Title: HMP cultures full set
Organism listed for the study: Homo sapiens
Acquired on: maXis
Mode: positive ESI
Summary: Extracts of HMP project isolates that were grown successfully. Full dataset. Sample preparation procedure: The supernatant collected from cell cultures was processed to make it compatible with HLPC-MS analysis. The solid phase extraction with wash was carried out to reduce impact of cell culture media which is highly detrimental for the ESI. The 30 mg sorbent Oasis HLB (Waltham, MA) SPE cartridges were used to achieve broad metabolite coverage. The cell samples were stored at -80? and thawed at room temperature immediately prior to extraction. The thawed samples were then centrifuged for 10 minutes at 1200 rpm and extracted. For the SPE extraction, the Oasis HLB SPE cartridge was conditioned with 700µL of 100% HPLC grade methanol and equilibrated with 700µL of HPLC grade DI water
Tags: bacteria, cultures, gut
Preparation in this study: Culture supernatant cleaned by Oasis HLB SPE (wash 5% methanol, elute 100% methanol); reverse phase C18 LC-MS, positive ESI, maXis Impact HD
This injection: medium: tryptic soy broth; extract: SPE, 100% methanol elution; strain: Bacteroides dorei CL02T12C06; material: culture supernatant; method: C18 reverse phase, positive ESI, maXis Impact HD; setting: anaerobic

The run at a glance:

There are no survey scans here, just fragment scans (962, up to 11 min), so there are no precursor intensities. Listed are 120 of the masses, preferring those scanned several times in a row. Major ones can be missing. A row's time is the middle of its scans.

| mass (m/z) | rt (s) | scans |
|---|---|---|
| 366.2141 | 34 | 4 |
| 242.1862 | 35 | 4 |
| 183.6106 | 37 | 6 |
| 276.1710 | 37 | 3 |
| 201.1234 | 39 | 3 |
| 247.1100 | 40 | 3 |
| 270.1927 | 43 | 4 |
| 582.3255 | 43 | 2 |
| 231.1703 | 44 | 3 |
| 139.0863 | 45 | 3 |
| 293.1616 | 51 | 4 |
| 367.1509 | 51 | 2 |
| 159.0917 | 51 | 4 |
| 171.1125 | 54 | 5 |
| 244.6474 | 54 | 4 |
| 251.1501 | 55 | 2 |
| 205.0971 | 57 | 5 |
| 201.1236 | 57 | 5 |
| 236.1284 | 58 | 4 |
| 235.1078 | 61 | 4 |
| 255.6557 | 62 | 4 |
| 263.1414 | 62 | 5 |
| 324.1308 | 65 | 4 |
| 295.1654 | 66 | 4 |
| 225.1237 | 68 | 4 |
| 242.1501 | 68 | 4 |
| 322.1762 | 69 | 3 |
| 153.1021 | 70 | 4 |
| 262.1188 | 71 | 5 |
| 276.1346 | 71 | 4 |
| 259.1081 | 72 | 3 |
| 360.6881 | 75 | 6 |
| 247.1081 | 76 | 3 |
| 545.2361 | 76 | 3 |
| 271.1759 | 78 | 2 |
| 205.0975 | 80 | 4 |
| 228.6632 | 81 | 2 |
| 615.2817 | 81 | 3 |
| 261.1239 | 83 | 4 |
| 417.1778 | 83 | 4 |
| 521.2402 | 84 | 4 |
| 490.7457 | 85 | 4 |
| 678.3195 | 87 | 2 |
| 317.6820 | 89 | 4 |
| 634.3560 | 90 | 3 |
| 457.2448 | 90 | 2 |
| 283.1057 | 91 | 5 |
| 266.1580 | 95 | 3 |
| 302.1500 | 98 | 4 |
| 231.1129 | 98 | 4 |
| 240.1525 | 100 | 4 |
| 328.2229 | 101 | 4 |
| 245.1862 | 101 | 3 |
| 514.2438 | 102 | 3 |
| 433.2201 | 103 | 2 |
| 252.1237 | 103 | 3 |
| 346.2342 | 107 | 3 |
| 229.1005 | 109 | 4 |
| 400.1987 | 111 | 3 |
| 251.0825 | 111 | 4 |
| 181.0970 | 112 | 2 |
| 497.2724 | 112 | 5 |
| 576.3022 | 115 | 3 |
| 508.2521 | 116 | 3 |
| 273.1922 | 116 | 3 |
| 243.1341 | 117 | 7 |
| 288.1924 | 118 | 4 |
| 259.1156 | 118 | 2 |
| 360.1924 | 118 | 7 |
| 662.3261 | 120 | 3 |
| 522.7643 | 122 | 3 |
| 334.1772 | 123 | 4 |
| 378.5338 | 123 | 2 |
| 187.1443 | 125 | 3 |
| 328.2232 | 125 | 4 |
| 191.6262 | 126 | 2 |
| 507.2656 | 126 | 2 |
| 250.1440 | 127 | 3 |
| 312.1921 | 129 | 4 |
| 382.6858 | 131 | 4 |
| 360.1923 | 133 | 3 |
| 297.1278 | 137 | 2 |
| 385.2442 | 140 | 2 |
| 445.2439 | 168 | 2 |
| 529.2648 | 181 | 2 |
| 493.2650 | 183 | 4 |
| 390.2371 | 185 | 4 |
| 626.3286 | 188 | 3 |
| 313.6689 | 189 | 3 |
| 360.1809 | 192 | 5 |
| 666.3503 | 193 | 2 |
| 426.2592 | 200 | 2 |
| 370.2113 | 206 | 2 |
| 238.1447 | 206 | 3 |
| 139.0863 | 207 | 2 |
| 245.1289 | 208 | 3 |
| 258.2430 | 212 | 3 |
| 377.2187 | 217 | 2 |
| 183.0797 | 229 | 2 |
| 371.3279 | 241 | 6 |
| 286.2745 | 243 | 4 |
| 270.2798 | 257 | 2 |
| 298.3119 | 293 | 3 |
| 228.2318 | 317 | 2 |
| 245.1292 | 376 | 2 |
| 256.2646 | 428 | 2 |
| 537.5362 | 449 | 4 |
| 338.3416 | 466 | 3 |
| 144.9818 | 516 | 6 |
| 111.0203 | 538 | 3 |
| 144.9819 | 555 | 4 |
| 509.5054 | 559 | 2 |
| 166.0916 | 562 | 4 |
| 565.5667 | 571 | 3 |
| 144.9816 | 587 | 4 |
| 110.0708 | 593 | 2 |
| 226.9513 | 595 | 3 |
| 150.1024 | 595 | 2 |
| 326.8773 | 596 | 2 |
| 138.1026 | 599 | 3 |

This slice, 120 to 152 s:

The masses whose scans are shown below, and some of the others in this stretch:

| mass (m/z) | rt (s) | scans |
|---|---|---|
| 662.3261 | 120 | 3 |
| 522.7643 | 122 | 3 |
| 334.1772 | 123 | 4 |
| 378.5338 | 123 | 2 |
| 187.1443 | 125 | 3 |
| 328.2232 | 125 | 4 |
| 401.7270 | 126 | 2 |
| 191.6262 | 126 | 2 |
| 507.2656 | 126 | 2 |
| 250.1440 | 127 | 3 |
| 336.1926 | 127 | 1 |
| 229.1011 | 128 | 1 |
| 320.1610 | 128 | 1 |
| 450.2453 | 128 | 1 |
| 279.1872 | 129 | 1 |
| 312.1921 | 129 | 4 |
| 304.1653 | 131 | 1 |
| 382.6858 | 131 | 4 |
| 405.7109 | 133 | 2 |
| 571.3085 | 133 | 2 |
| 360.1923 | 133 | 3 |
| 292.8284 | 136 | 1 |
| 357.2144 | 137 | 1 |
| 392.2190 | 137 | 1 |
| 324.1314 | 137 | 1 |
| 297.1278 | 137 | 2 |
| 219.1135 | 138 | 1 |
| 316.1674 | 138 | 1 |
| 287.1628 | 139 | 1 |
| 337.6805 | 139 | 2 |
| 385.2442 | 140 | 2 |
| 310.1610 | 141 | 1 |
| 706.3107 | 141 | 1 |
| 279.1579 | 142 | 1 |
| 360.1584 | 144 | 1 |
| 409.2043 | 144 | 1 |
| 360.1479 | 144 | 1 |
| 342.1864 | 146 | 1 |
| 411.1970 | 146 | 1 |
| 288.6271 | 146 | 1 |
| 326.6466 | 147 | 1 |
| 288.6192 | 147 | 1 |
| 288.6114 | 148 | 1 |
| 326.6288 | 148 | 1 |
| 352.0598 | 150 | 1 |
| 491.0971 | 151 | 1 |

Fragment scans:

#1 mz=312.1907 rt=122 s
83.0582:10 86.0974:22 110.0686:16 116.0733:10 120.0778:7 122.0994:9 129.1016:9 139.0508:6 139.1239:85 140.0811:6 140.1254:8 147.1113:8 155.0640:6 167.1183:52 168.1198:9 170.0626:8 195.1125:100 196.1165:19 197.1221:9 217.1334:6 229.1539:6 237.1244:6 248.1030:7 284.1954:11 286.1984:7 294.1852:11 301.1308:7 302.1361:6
Losses from the precursor: CO to 284.1954. Small ions: 167.1183 C9H15N2O+, 147.1113 C6H15N2O2+, 86.0974 C5H12N+. Possible markers: 86.0974 (leucine or isoleucine immonium). No confident formula. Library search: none.

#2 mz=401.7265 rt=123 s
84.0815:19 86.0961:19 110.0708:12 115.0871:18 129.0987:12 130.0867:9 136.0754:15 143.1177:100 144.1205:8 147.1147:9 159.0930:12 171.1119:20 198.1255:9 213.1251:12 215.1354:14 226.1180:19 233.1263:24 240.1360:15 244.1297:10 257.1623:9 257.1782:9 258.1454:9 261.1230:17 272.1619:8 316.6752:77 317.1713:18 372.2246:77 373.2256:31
Small ions: 130.0867 C6H12NO2+, 115.0871 C5H11N2O+, 86.0961 C5H12N+, 84.0815 C5H10N+. Possible markers: 86.0961 (leucine or isoleucine immonium), 84.0815 (lysine or pipecolate immonium). No confident formula. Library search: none.

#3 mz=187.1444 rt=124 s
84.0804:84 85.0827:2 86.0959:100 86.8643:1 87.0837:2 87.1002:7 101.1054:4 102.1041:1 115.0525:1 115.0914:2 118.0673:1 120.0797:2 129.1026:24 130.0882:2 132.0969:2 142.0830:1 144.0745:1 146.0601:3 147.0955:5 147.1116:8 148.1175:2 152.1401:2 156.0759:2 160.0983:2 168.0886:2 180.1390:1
C9H19N2O2+; most likely C9H18N2O2 as [M+H]+. No structure assigned. Confidence 0.82.
Peaks: m/z 84.0804 C5H10N+; m/z 86.0959 C5H12N+; m/z 129.1026 C6H13N2O+; m/z 147.1116 C6H15N2O2+

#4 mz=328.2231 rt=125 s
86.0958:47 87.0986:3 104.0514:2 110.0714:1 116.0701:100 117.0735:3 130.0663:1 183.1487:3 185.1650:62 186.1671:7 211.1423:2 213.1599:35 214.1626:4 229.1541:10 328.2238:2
C16H30N3O4+; most likely C16H29N3O4 as [M+H]+. No structure assigned. Confidence 0.98.
Chance of each structure for C16H29N3O4 [M+H]+: Ile-Val-Pro, CCC(C)C(N)C(=O)NC(C(=O)N1CCCC1C(=O)O)C(C)C 10%; Val-Ile-Pro, CCC(C)C(NC(=O)C(N)C(C)C)C(=O)N1CCCC1C(=O)O 8%; Leu-Val-Pro, CC(C)CC(N)C(=O)NC(C(=O)N1CCCC1C(=O)O)C(C)C 6%; Val-Leu-Pro, CC(C)CC(NC(=O)C(N)C(C)C)C(=O)N1CCCC1C(=O)O 4%; other 72%
Peaks: m/z 86.0958 C5H12N+; m/z 116.0701 C5H10NO2+; m/z 185.1650 C10H21N2O+; m/z 213.1599 C11H21N2O2+; m/z 229.1541 C11H21N2O3+; m/z 328.2238 C16H30N3O4+ precursor

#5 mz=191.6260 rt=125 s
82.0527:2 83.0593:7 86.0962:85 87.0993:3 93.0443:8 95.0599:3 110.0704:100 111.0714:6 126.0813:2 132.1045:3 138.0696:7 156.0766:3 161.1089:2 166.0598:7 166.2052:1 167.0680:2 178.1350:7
No confident formula. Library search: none.

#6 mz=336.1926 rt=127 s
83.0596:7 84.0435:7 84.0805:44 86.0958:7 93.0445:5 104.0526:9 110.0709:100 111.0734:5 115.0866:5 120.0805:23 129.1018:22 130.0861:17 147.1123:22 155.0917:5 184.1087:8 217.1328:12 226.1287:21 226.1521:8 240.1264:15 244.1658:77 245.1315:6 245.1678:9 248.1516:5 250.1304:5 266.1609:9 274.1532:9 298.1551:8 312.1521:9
Tentatively Leu-Phe-Gly, CC(C)CC(N)C(=O)NC(Cc1ccccc1)C(=O)NCC(=O)O or a related isomer (C17H25N3O4, [M+H]+). Confidence 0.51. Likely class: Polypeptides. A better scan would help confirm this.
Chance of each structure for C17H25N3O4 [M+H]+: Leu-Phe-Gly, CC(C)CC(N)C(=O)NC(Cc1ccccc1)C(=O)NCC(=O)O 31%; Ile-Phe-Gly, CCC(C)C(N)C(=O)NC(Cc1ccccc1)C(=O)NCC(=O)O 5%; other 64%
Peaks: m/z 83.0596 C4H7N2+; m/z 84.0435 C4H6NO+; m/z 84.0805 C5H10N+; m/z 86.0958 C5H12N+; m/z 93.0445 C5H5N2+; m/z 110.0709 C5H8N3+; m/z 115.0866 C5H11N2O+; m/z 129.1018 C6H13N2O+; m/z 130.0861 C6H12NO2+; m/z 147.1123 C6H15N2O2+; m/z 217.1328 C13H17N2O+; m/z 240.1264 C15H16N2O+•; m/z 244.1658 C11H22N3O3+; m/z 274.1532 C15H20N3O2+

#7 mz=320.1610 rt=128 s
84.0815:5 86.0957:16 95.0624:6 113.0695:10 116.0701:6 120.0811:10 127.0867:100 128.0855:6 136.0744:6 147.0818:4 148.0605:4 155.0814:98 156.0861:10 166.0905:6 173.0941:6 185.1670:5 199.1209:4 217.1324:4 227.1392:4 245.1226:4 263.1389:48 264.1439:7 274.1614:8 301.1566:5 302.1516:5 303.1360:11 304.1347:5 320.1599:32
Likely Gly-Pro-Phe, NCC(=O)N1CCCC1C(=O)NC(Cc1ccccc1)C(=O)O or a close isomer (C16H21N3O4, [M+H]+). Confidence 0.71.
Peaks: m/z 84.0815 C5H10N+; m/z 86.0957 C5H12N+; m/z 113.0695 C5H9N2O+; m/z 116.0701 C5H10NO2+; m/z 127.0867 C6H11N2O+; m/z 136.0744 C8H10NO+; m/z 148.0605 C5H10NO4+; m/z 155.0814 C7H11N2O2+; m/z 199.1209 C13H15N2+; m/z 217.1324 C13H17N2O+; m/z 227.1392 C11H19N2O3+; m/z 263.1389 C14H19N2O3+; m/z 320.1599 C16H22N3O4+ precursor

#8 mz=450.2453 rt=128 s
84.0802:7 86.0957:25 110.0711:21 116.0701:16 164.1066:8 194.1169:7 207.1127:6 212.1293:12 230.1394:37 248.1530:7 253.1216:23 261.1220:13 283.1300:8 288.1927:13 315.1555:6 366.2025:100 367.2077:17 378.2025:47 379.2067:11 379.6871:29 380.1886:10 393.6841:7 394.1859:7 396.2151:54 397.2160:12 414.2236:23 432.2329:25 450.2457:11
Tentative composition C19H36N3O9+. Confidence 0.60.
Chance of each structure for C19H35N3O9 [M+H]+: CC(C)CC(NCC(=O)C(O)C(O)C(O)CO)C(=O)NCC(=O)NC(C(=O)O)C(C)C (in silico) 6%; CCC(C)C(NCC(=O)C(O)C(O)C(O)CO)C(=O)NCC(=O)NC(C(=O)O)C(C)C (in silico) 4%; other 90%
Peaks: m/z 84.0802 C5H10N+; m/z 86.0957 C5H12N+; m/z 110.0711 C5H8N3+; m/z 116.0701 C5H10NO2+; m/z 164.1066 C10H14NO+; m/z 194.1169 C11H16NO2+; m/z 207.1127 C11H15N2O2+; m/z 212.1293 C14H16N2+•; m/z 230.1394 C11H20NO4+; m/z 315.1555 C14H23N2O6+; m/z 366.2025 C18H28N3O5+; m/z 378.2025 C19H28N3O5+; m/z 380.1886 C16H30NO9+; m/z 414.2236 C19H32N3O7+; m/z 432.2329 C19H34N3O8+; m/z 450.2457 C19H36N3O9+ precursor

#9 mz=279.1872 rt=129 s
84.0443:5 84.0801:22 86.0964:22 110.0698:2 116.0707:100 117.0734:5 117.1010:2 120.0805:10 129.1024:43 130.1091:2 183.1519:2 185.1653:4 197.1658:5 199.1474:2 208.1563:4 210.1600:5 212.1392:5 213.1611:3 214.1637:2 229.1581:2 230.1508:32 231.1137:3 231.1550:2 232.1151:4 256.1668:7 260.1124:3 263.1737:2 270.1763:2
Tentative composition C19H23N2+. A better scan would help confirm this. Much of the strong signal is not assigned to this ion.

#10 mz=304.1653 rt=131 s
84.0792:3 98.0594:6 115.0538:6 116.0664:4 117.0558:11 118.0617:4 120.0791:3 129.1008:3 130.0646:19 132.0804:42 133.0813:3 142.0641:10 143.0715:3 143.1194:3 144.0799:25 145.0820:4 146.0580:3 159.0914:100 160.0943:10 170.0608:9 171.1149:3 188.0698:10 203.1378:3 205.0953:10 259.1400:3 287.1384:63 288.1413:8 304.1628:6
Tentatively tryptophylvaline, CC(C)C(NC(=O)C(N)Cc1c[nH]c2ccccc12)C(=O)O or a related isomer (C16H21N3O3, [M+H]+). Confidence 0.56.
Peaks: m/z 98.0594 C5H8NO+; m/z 115.0538 C9H7+; m/z 117.0558 C8H7N+•; m/z 130.0646 C9H8N+; m/z 132.0804 C9H10N+; m/z 142.0641 C10H8N+; m/z 144.0799 C10H10N+; m/z 159.0914 C10H11N2+; m/z 170.0608 C11H8NO+; m/z 188.0698 C11H10NO2+; m/z 205.0953 C11H13N2O2+; m/z 287.1384 C16H19N2O3+; m/z 304.1628 C16H22N3O3+ precursor

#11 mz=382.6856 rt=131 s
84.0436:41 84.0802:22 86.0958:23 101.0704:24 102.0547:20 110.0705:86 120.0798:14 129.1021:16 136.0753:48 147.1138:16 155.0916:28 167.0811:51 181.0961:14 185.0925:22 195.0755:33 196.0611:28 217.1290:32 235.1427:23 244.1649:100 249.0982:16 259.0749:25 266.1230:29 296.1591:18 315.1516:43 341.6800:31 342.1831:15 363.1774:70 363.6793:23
Small ions: 102.0547 C4H8NO2+, 101.0704 C4H9N2O+, 86.0958 C5H12N+, 84.0802 C5H10N+. Possible markers: 86.0958 (leucine or isoleucine immonium), 84.0802 (lysine or pipecolate immonium). No confident formula. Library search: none.

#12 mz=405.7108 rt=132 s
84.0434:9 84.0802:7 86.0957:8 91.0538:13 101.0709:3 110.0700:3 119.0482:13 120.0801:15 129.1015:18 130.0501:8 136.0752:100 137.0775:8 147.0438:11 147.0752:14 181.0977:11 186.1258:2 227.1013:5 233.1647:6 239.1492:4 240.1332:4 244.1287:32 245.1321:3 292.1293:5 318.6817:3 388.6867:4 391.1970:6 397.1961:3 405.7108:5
Small ions: 147.0752 C5H11N2O3+, 130.0501 C5H8NO3+, 91.0538 C7H7+, 86.0957 C5H12N+, 84.0802 C5H10N+. No confident formula. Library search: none.

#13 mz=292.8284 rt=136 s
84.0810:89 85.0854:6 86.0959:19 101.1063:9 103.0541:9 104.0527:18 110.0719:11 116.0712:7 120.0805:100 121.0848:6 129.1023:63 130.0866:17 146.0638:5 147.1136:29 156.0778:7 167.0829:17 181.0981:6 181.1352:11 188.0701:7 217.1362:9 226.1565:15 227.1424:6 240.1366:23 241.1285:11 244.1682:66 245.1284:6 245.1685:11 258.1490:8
Small ions: 86.0959 C5H12N+, 84.0810 C5H10N+. Possible markers: 86.0959 (leucine or isoleucine immonium), 84.0810 (lysine or pipecolate immonium). No confident formula. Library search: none.

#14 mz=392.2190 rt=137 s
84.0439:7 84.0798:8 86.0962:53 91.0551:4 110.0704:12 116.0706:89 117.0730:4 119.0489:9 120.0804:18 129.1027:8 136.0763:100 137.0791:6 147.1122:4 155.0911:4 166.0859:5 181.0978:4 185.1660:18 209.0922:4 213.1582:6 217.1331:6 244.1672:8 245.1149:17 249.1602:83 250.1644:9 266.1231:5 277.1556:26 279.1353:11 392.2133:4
C20H30N3O5+; most likely C20H29N3O5 as [M+H]+. No structure assigned. Confidence 0.92. Likely class: Carboxylic acids and derivatives.
Chance of each structure for C20H29N3O5 [M+H]+: Leu-Tyr-Pro, CC(C)CC(N)C(=O)NC(Cc1ccc(O)cc1)C(=O)N1CCCC1C(=O)O 20%; Ile-Tyr-Pro, CCC(C)C(N)C(=O)NC(Cc1ccc(O)cc1)C(=O)N1CCCC1C(=O)O 11%; other 69%
Peaks: m/z 84.0439 C4H6NO+; m/z 84.0798 C5H10N+; m/z 86.0962 C5H12N+; m/z 110.0704 C5H8N3+; m/z 116.0706 C5H10NO2+; m/z 119.0489 C8H7O+; m/z 129.1027 C6H13N2O+; m/z 136.0763 C8H10NO+; m/z 147.1122 C6H15N2O2+; m/z 166.0859 C9H12NO2+; m/z 213.1582 C11H21N2O2+; m/z 217.1331 C13H17N2O+; m/z 244.1672 C16H22NO+; m/z 249.1602 C14H21N2O2+; m/z 277.1556 C15H21N2O3+; m/z 392.2133 C20H30N3O5+ precursor

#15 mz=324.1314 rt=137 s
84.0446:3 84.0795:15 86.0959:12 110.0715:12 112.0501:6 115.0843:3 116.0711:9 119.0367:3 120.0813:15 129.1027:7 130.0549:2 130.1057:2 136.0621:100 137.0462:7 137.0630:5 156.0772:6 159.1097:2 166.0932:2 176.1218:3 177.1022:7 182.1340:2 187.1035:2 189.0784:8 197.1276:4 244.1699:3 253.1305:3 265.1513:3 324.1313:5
Likely CCOC1OC2C(CO)OC(n3cnc4c(N)ncnc43)C2O1 or a close isomer (C13H17N5O5, [M+H]+). Confidence 0.73.
Chance of each structure for C13H17N5O5 [M+H]+: CCOC1OC2C(CO)OC(n3cnc4c(N)ncnc43)C2O1 18%; CCC(=O)OC1C(O)C(CO)OC1n1cnc2c(N)ncnc21 6%; other 76%
Peaks: m/z 84.0795 C5H10N+; m/z 86.0959 C5H12N+; m/z 110.0715 C5H8N3+; m/z 112.0501 C4H6N3O+; m/z 116.0711 C5H10NO2+; m/z 129.1027 C6H13N2O+; m/z 136.0621 C5H6N5+; m/z 137.0462 C5H5N4O+; m/z 156.0772 C6H10N3O2+; m/z 177.1022 C10H13N2O+; m/z 197.1276 C10H17N2O2+; m/z 324.1313 C13H18N5O5+ precursor

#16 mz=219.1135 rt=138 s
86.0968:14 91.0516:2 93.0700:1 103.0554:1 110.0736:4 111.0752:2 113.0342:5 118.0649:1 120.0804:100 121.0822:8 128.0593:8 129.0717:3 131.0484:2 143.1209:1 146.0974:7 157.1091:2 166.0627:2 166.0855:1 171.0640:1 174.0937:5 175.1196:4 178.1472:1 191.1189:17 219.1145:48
C12H15N2O2+; most likely C12H14N2O2 as [M+H]+. No structure assigned. A better scan would help confirm this. Confidence 0.91.
Chance of each structure for C12H14N2O2 [M+H]+: Cyclo(L-Phe-Ala), CC1NC(=O)C(Cc2ccccc2)NC1=O 47%; other 53%
Peaks: m/z 113.0342 C4H5N2O2+; m/z 219.1145 C12H15N2O2+ precursor

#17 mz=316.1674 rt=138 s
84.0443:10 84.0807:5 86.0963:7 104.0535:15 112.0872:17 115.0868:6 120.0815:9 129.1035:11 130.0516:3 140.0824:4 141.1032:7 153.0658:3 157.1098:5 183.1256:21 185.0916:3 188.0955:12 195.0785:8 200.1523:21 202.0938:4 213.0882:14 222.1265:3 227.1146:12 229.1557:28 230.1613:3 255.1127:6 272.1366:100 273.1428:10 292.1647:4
Small ions: 115.0868 C5H11N2O+, 86.0963 C5H12N+, 84.0807 C5H10N+, 84.0443 C4H6NO+. Candidate ion formulas, none certain: C17H22N3O3+ 0.44. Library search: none.

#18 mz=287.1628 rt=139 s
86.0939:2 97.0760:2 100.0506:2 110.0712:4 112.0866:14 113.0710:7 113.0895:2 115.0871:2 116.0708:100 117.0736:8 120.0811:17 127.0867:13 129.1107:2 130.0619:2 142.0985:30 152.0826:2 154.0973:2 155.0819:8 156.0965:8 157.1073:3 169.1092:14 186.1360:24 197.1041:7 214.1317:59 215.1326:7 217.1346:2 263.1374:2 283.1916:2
Small ions: 113.0710 C5H9N2O+. No confident formula. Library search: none.

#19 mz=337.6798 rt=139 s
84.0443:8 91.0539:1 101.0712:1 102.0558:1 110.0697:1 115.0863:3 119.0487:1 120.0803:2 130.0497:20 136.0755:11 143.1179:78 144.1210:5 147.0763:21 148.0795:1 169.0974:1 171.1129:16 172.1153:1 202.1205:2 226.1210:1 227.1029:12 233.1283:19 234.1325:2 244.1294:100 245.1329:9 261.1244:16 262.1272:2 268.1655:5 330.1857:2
Small ions: 130.0497 C5H8NO3+, 84.0443 C4H6NO+. No confident formula. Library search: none.

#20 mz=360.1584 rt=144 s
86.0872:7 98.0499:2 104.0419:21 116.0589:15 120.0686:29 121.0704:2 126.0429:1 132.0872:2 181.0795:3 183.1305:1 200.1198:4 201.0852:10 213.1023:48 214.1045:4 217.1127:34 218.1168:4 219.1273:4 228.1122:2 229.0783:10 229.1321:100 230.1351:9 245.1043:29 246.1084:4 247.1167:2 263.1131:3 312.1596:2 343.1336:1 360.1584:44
Candidate ion formulas, none certain: C15H26N3O5S+ 0.48. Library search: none.

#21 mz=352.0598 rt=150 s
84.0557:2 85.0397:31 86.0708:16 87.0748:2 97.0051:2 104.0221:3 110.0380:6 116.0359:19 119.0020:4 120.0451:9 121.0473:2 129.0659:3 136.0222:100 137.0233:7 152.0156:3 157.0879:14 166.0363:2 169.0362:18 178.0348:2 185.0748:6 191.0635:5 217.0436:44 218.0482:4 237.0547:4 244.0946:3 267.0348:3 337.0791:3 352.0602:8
Tentative composition C18H14N3OS2+. Confidence 0.71.
Chance of each structure for C18H13N3OS2 [M+H]+: Cc1nc(-c2ccc(NC(=O)c3nc4ccccc4s3)cc2)cs1 8%; Cc1ccc(-c2csc(NC(=O)c3nc4ccccc4s3)n2)cc1 3%; other 89%
Peaks: m/z 85.0397 C3H5N2O+; m/z 116.0359 C7H4N2+•; m/z 120.0451 C7H6NO+; m/z 136.0222 C7H6NS+; m/z 217.0436 C11H9N2OS+; m/z 352.0602 C18H14N3OS2+ precursor

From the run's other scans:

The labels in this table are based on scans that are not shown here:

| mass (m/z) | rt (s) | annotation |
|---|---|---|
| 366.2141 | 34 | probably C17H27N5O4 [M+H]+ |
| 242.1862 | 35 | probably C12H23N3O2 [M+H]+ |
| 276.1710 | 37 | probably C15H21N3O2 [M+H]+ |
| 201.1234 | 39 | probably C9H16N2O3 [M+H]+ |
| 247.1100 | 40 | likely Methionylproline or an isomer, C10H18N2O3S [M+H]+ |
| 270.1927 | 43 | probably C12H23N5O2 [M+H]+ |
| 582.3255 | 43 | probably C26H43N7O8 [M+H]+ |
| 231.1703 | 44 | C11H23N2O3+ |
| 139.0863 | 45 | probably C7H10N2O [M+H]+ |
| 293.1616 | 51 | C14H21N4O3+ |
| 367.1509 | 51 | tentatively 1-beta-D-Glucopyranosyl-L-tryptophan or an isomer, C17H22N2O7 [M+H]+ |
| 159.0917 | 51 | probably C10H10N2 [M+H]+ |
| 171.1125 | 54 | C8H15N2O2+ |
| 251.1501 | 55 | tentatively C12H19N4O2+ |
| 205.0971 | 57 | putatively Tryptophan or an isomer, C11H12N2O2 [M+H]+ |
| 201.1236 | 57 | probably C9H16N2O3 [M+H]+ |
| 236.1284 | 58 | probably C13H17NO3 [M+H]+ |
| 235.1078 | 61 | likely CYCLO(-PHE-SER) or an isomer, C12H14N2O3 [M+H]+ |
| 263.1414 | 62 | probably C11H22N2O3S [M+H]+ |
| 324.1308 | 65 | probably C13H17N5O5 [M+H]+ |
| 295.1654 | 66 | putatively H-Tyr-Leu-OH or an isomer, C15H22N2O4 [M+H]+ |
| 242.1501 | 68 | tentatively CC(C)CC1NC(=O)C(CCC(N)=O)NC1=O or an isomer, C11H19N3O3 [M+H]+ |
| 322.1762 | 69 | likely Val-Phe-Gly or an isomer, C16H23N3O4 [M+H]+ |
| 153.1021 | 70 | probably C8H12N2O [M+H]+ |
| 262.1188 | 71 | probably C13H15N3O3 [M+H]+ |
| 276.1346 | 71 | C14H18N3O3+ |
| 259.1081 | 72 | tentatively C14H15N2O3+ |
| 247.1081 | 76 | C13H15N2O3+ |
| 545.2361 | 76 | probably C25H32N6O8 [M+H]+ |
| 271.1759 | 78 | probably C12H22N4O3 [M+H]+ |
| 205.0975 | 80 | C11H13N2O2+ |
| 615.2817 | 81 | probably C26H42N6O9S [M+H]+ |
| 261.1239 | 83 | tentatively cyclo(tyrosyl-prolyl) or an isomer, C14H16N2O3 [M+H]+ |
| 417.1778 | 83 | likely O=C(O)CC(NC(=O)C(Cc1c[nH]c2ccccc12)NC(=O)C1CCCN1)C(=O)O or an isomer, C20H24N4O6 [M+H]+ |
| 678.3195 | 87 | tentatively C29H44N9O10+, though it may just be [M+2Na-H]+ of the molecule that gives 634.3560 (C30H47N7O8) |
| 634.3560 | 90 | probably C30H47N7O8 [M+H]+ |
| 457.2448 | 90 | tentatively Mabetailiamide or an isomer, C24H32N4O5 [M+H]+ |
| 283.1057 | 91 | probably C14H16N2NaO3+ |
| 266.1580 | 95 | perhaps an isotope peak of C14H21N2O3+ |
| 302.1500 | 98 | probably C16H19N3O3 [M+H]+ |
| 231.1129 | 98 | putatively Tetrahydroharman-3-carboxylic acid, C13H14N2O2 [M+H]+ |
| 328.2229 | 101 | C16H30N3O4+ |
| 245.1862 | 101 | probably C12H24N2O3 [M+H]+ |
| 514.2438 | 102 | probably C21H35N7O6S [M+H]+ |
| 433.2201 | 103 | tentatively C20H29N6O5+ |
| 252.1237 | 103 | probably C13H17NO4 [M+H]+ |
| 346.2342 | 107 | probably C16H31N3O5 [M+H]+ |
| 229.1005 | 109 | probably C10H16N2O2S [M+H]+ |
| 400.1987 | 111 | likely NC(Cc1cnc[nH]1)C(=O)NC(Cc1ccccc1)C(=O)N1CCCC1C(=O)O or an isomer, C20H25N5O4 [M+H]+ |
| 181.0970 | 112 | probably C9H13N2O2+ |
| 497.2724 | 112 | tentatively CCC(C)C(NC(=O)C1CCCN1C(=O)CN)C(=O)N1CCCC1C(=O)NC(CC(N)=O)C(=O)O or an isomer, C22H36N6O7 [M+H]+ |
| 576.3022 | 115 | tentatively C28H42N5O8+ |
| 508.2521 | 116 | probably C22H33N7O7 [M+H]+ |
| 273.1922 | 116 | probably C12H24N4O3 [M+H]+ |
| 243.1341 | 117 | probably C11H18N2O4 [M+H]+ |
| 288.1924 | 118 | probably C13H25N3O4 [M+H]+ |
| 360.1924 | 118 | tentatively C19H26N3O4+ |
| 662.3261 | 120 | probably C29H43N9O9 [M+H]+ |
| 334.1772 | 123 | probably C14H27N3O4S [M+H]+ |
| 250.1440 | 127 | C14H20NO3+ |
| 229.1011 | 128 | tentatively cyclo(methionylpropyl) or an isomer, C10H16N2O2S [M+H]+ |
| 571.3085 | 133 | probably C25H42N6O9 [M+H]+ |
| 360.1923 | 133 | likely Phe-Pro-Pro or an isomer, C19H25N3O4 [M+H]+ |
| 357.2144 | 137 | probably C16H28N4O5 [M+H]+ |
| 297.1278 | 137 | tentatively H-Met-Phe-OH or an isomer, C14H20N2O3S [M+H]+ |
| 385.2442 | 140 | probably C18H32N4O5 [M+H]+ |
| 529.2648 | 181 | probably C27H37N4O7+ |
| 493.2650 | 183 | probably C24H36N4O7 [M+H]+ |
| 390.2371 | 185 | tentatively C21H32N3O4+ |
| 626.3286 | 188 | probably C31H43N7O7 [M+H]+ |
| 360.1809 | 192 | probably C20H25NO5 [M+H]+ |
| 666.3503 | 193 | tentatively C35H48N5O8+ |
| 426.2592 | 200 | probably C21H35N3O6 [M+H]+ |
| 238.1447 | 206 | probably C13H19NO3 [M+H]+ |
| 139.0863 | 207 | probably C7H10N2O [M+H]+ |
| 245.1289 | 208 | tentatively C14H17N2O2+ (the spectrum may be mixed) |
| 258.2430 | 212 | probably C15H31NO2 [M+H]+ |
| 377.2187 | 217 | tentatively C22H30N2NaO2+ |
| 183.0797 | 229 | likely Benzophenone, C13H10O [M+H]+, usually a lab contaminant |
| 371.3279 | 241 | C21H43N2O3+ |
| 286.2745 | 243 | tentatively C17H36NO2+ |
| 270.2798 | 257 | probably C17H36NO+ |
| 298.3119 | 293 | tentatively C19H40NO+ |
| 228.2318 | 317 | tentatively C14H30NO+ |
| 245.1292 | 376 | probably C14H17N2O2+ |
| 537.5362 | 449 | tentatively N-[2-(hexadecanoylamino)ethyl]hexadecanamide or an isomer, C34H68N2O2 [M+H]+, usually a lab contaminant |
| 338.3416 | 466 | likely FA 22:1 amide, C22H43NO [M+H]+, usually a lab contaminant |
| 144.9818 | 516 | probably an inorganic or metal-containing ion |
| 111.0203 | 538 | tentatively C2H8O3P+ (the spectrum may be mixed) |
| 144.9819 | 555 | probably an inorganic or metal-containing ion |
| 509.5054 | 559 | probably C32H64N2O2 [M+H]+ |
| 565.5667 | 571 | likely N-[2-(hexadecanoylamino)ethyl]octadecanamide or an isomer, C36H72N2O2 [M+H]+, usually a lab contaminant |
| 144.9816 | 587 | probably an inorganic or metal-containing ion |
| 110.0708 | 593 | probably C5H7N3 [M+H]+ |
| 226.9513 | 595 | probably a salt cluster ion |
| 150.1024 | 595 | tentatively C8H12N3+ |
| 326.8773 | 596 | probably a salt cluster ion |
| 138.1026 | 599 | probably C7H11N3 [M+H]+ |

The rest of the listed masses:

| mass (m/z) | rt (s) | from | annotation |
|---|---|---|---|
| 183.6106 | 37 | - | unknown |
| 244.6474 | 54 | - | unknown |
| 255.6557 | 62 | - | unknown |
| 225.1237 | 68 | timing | probably [M+H-NH3]+ of the molecule that gives 242.1501 (tentatively CC(C)CC1NC(=O)C(CCC(N)=O)NC1=O or an isomer) |
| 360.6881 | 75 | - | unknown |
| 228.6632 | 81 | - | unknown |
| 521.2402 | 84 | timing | probably [2M+H]+ of the molecule that gives 261.1239 (tentatively cyclo(tyrosyl-prolyl) or an isomer) |
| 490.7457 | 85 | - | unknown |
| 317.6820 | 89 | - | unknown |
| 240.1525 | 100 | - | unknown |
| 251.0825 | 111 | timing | probably [M+Na]+ of the molecule that gives 229.1005 (C10H16N2O2S) |
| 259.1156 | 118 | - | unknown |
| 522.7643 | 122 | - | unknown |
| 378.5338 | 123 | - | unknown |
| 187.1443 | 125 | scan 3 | probably C9H18N2O2 [M+H]+ |
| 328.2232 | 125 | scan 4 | probably C16H29N3O4 [M+H]+ |
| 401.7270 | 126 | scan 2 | unknown |
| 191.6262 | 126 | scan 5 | unknown |
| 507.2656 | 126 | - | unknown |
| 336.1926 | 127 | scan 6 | tentatively Leu-Phe-Gly or an isomer, C17H25N3O4 [M+H]+ |
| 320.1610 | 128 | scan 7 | likely Gly-Pro-Phe or an isomer, C16H21N3O4 [M+H]+ |
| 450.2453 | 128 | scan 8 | tentatively C19H36N3O9+ |
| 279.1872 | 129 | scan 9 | tentatively C19H23N2+ (the spectrum may be mixed) |
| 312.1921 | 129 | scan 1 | unknown |
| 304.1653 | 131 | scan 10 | tentatively tryptophylvaline or an isomer, C16H21N3O3 [M+H]+ |
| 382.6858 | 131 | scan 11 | unknown |
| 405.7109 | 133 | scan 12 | unknown |
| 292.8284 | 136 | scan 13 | unknown |
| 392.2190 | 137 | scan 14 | probably C20H29N3O5 [M+H]+ |
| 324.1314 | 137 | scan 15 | likely CCOC1OC2C(CO)OC(n3cnc4c(N)ncnc43)C2O1 or an isomer, C13H17N5O5 [M+H]+ |
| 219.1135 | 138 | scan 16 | probably C12H14N2O2 [M+H]+ |
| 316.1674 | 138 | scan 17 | unknown |
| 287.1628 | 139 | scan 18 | unknown |
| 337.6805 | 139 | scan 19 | unknown |
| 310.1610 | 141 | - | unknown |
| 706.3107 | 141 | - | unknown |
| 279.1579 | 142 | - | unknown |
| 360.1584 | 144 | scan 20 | unknown |
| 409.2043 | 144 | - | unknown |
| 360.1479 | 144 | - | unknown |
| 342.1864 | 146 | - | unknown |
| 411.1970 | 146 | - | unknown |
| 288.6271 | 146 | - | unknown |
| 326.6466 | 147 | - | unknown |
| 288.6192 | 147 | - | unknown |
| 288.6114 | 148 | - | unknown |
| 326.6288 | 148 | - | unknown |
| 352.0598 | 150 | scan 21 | tentatively C18H14N3OS2+ |
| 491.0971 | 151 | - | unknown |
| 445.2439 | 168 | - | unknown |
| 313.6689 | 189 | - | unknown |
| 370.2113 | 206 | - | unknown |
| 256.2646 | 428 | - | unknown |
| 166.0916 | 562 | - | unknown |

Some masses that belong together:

- At 68 s, 2 masses probably come from one molecule, tentatively CC(C)CC1NC(=O)C(CCC(N)=O)NC1=O or an isomer (C11H19N3O3): 242.1501 [M+H]+ and 225.1237 [M+H-NH3]+.
- At 83 s, 2 masses probably come from one molecule, tentatively cyclo(tyrosyl-prolyl) or an isomer (C14H16N2O3): 261.1239 [M+H]+ and 521.2402 [2M+H]+.
- At 109 s, 2 masses probably come from one molecule, C10H16N2O2S: 229.1005 [M+H]+ and 251.0825 [M+Na]+.